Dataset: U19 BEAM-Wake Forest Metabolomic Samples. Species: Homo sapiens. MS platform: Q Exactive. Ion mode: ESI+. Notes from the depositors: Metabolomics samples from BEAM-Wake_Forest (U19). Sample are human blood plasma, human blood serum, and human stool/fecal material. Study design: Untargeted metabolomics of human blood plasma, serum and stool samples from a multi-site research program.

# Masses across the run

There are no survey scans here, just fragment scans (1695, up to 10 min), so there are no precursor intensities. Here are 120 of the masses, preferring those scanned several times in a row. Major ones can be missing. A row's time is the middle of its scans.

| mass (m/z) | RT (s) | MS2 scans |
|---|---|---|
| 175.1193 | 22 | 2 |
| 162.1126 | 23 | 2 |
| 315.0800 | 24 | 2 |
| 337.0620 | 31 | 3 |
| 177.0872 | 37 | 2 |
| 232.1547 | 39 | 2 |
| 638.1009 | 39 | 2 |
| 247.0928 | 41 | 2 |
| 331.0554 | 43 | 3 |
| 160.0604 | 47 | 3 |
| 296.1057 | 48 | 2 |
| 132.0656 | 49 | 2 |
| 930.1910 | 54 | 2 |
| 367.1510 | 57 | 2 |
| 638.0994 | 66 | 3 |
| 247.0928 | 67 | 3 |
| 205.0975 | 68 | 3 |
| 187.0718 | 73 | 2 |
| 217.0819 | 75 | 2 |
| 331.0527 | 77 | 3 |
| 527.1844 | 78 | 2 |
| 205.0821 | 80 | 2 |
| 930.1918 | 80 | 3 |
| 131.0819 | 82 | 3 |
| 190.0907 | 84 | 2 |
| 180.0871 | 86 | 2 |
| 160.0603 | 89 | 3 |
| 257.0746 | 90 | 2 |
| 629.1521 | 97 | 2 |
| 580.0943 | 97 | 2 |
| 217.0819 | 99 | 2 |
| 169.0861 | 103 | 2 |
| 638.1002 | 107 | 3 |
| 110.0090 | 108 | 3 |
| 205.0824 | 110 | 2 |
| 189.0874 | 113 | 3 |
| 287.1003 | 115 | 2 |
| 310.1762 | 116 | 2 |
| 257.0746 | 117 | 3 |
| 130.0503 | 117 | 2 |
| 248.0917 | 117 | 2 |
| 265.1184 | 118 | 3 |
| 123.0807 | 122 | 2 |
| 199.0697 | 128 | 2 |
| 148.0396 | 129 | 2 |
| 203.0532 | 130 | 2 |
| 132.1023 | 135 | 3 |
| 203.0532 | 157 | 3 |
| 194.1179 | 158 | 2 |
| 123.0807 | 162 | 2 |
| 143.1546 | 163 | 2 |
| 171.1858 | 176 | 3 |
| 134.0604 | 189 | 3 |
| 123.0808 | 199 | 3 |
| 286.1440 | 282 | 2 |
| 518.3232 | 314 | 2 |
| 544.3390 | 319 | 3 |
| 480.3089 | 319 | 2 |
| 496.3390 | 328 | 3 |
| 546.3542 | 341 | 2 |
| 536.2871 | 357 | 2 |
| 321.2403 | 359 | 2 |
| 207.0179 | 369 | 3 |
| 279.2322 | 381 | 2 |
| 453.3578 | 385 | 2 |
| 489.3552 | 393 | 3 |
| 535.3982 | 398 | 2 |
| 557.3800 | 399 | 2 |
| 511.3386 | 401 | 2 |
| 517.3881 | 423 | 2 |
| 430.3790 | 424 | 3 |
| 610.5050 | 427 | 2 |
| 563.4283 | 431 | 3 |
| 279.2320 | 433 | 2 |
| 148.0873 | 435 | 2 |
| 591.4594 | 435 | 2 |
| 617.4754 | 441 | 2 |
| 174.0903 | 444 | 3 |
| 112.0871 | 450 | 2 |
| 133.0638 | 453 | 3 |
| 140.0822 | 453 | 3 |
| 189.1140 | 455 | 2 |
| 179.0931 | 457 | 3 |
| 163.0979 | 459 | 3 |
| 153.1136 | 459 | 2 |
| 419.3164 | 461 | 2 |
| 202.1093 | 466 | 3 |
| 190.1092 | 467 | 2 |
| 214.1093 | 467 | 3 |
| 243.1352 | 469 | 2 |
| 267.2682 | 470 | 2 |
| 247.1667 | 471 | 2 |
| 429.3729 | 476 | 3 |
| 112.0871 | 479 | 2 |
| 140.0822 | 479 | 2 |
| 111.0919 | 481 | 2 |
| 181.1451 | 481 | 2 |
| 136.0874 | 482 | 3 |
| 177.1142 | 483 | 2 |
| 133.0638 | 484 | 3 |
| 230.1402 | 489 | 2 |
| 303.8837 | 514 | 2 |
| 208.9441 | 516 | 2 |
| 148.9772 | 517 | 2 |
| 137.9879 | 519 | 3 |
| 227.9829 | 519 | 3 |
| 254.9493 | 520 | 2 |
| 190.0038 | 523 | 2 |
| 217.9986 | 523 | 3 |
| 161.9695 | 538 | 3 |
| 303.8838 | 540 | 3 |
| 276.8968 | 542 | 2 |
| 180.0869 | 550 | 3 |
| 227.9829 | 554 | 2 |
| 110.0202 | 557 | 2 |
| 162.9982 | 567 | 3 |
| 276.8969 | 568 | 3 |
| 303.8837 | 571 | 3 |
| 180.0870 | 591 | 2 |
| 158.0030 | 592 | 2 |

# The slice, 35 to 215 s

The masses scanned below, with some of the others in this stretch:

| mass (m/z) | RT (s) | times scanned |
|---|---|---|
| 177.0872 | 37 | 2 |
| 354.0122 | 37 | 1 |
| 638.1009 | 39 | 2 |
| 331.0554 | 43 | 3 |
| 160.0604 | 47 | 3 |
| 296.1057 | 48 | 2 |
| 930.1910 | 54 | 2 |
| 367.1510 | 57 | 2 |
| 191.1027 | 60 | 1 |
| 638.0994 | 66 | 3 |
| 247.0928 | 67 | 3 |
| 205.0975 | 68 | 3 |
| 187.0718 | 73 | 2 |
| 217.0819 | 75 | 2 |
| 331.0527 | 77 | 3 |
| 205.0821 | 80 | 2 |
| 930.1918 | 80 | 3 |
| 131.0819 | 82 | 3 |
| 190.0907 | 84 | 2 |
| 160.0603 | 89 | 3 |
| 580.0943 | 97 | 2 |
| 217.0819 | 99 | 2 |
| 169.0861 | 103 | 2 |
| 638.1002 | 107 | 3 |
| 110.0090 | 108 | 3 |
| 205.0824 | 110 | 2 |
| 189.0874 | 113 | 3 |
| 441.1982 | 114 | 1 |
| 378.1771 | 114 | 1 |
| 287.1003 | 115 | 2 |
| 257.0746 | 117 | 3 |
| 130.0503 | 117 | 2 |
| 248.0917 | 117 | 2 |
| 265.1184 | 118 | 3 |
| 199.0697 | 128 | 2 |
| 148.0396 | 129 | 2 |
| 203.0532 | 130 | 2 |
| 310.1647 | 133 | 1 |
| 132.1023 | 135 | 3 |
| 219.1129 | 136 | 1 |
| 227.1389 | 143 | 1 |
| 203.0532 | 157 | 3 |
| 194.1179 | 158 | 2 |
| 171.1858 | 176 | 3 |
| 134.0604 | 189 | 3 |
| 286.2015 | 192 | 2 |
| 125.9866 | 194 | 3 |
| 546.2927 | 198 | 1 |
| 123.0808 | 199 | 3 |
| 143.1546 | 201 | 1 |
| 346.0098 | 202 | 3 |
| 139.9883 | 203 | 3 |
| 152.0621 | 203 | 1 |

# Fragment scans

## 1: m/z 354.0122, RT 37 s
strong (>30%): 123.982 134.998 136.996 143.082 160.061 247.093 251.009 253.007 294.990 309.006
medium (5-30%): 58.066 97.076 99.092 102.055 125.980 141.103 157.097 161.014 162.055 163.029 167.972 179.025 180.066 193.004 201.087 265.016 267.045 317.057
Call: Probably not a sample metabolite as such: iron adduct ion, FeC10H15N2O7Na+.

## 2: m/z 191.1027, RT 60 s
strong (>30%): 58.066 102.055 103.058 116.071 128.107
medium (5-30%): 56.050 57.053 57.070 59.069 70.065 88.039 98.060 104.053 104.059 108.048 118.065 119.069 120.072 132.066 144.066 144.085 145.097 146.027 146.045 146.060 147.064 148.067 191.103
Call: Composition C7H15N2O4+; not identified further.

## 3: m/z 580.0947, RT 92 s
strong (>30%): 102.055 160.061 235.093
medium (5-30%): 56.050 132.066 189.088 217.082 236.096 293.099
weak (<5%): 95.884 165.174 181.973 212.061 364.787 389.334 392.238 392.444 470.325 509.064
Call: Small ions: 160.061 C6H10NO4+, 132.066 C5H10NO3+, 102.055 C4H8NO2+, 56.050 C3H6N+.

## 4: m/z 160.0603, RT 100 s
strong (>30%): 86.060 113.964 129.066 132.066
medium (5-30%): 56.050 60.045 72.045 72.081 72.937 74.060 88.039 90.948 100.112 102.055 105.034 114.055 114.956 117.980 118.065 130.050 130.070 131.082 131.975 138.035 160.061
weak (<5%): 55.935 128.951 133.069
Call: Composition C6H10NO4+; not identified further.
Annotated peaks: 56.050: C3H6N+; 60.045: C2H6NO+; 72.045: C3H6NO+ (C3H4O3 lost); 72.081: C4H10N+ (C2O4 lost); 74.060: C3H8NO+ (C3H2O3 lost); 86.060: C4H8NO+ (C2H2O3 lost); 88.039: C3H6NO2+ (C3H4O2 lost); 102.055: C4H8NO2+ (C2H2O2 lost); 114.055: C5H8NO2+ (CH2O2 lost); 130.050: C5H8NO3+ (CH2O lost); 132.066: C5H10NO3+ (CO lost); 160.061: precursor
Ranked candidates: 0.26 N-(2-hydroxyethyl)iminodiacetic acid, O=C(O)CN(CCO)CC(=O)O as [M+H-H2O]+; 0.05 2-(2-oxomorpholin-4-yl)acetic acid, O=C(O)CN1CCOC(=O)C1 as [M+H]+; 0.69 none of these

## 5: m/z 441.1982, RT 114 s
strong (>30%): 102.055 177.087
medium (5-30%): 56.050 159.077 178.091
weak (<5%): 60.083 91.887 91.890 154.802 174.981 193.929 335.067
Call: Ion formula probably C19H29N4O8+.
Annotated peaks: 56.050: C3H6N+; 102.055: C4H8NO2+; 159.077: C6H11N2O3+; 177.087: C6H13N2O4+

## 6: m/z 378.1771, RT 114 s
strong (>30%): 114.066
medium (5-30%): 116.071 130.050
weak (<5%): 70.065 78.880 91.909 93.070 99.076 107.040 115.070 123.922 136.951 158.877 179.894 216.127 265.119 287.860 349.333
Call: Small ions: 130.050 C5H8NO3+, 116.071 C5H10NO2+, 114.066 C4H8N3O+. Tentative formulas, best first: C17H24N5O5+ 0.15.

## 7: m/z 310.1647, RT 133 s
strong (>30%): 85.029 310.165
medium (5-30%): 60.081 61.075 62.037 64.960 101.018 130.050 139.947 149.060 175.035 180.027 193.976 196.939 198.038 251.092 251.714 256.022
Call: Composition C16H24NO5+; not identified further. A better scan would help confirm this.
Annotated peaks: 60.081: C3H10N+; 85.029: C4H5O2+; 130.050: C5H8NO3+; 149.060: C9H9O2+; 251.092: C13H15O5+ (C3H9N lost); 310.165: precursor

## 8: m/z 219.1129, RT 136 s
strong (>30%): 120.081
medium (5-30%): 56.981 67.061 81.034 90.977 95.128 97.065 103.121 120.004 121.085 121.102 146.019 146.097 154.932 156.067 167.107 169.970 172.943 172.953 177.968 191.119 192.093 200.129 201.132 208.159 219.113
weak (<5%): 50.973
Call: Ion C12H15N2O2+, likely [M+H]+ of C12H14N2O2; structure open.
Annotated peaks: 81.034: C5H5O+; 97.065: C6H9O+; 120.081: C8H10N+ (C4H5NO2 lost); 121.102: C9H13+ (C3H2N2O2 lost); 146.097: C10H12N+ (C2H3NO2 lost); 191.119: C11H15N2O+ (CO lost); 219.113: precursor

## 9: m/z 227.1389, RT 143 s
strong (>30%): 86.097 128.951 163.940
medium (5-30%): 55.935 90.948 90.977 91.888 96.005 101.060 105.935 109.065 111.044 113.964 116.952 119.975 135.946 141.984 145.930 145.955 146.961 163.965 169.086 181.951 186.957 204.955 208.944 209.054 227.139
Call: Composition C11H19N2O3+; not identified further. A better scan would help confirm this. Much of the strong signal is not assigned to this ion.

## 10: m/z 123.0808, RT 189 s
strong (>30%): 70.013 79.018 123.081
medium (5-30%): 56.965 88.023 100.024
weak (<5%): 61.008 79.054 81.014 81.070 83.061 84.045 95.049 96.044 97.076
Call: Ion C8H11O+, likely [M+H]+ of C8H10O; structure open.
Annotated peaks: 79.018: C5H3O+ (C3H8 lost); 123.081: precursor

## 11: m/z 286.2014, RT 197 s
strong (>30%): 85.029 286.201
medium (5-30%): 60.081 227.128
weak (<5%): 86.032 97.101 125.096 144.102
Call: Composition C15H28NO4+; not identified further. Class: Fatty Acyls.
Annotated peaks: 60.081: C3H10N+; 85.029: C4H5O2+; 227.128: C12H19O4+ (C3H9N lost); 286.201: precursor

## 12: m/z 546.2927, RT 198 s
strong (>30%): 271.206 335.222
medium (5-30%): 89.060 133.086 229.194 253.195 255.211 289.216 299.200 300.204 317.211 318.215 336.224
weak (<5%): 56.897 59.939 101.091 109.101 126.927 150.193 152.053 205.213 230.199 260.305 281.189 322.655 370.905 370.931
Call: Ion C26H44NO11+, likely [M+NH4]+ of C26H40O11; structure open.
Annotated peaks: 89.060: C4H9O2+; 109.101: C8H13+; 133.086: C6H13O3+; 229.194: C17H25+; 253.195: C19H25+; 255.211: C19H27+; 271.206: C19H27O+; 289.216: C19H29O2+; 317.211: C20H29O3+; 335.222: C20H31O4+

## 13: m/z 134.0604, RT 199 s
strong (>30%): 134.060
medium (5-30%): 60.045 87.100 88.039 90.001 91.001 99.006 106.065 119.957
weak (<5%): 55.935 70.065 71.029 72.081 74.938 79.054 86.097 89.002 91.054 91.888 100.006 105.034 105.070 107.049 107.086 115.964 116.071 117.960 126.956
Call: Ion C8H8NO+, likely [M+H]+ of C8H7NO; structure open.

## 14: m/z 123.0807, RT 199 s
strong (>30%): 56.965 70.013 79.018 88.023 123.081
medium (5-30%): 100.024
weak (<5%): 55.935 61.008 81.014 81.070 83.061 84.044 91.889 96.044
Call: Composition C8H11O+; not identified further. May be an in-source fragment.

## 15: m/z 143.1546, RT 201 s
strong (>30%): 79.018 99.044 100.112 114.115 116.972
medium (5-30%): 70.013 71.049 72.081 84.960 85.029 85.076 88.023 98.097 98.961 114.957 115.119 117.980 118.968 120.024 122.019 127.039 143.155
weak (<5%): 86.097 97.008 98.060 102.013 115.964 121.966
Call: Ion C8H19N2+, likely [M+H]+ of C8H18N2; structure open.

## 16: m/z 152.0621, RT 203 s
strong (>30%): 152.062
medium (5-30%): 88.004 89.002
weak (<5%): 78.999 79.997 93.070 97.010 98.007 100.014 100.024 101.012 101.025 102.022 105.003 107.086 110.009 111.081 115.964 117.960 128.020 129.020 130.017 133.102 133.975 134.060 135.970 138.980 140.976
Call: Unknown.

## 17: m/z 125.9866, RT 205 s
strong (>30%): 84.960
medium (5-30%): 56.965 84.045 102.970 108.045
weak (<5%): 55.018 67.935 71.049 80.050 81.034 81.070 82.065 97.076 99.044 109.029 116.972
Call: Probably not a sample metabolite as such: calcium adduct ion, CaC3H4NO2+.

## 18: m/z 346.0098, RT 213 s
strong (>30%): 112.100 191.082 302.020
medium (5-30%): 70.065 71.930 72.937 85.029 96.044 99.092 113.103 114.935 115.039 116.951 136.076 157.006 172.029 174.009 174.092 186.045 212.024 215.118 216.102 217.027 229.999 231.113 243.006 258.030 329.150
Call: Mass differences fit CO2 to 302.020. Small ions: 136.076 C8H10NO+, 115.039 C5H7O3+, 99.092 C5H11N2+, 96.044 C5H6NO+, 85.029 C4H5O2+, 70.065 C4H8N+.

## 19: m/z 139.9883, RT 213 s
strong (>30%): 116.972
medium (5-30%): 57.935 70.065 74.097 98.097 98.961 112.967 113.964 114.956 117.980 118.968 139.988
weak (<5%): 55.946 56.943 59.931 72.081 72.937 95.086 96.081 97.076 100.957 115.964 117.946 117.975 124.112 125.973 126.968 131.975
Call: Reads as inorganic or metal-containing ion.

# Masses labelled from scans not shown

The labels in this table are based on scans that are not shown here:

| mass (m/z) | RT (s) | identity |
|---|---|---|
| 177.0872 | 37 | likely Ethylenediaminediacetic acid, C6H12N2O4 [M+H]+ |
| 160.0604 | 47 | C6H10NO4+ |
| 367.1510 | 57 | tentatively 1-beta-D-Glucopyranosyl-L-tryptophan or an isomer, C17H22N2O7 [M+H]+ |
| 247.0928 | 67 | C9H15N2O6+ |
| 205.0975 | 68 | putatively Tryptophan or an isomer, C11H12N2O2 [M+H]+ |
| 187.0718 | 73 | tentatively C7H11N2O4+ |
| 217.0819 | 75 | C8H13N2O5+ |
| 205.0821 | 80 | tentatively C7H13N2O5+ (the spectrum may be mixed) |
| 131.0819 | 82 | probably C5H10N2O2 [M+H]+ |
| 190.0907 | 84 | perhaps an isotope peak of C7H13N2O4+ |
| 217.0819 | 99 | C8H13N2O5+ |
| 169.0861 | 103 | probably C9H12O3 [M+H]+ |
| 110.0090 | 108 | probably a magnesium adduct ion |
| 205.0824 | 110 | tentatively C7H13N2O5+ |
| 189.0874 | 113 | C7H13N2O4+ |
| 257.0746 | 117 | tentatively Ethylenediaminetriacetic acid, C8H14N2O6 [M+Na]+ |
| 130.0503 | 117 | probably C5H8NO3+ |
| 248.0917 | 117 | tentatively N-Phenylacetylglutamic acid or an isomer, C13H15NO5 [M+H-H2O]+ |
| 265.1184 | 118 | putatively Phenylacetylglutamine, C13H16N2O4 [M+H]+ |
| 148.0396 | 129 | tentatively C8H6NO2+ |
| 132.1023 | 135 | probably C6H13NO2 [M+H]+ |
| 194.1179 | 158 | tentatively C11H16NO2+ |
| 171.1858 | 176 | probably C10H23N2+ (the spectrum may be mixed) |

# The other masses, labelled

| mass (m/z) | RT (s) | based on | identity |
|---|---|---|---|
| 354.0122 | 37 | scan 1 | probably an iron adduct ion |
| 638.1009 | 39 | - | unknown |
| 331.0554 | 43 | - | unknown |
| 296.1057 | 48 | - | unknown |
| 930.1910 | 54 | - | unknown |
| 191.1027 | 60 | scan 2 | probably C7H15N2O4+ |
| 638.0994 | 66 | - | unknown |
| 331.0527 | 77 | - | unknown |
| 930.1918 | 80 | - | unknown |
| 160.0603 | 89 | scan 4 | C6H10NO4+ |
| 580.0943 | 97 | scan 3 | unknown |
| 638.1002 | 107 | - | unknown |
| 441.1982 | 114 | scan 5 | tentatively C19H29N4O8+ |
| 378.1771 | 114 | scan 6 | unknown |
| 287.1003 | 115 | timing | probably [M+Na]+ of the molecule that gives 265.1184 (putatively Phenylacetylglutamine) |
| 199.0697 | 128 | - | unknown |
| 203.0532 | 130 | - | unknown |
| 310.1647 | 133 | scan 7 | probably C16H24NO5+ |
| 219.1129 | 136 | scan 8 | probably C12H14N2O2 [M+H]+ |
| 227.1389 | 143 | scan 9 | probably C11H19N2O3+ (the spectrum may be mixed) |
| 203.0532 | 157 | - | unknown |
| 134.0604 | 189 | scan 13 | probably C8H7NO [M+H]+ |
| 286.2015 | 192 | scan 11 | C15H28NO4+ |
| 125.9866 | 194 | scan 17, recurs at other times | probably a calcium adduct ion (perhaps background, or a peak's tail) |
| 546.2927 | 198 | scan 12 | probably C26H40O11 [M+NH4]+ |
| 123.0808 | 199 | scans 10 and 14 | probably C8H10O [M+H]+ |
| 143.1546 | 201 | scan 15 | probably C8H18N2 [M+H]+ |
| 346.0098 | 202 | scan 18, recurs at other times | unknown (perhaps background, or a peak's tail) |
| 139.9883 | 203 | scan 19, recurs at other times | probably an inorganic or metal-containing ion (perhaps background, or a peak's tail) |
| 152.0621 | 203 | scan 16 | unknown |

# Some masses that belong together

- At 118 s, 2 masses probably come from one molecule, putatively Phenylacetylglutamine (C13H16N2O4): 265.1184 [M+H]+ and 287.1003 [M+Na]+.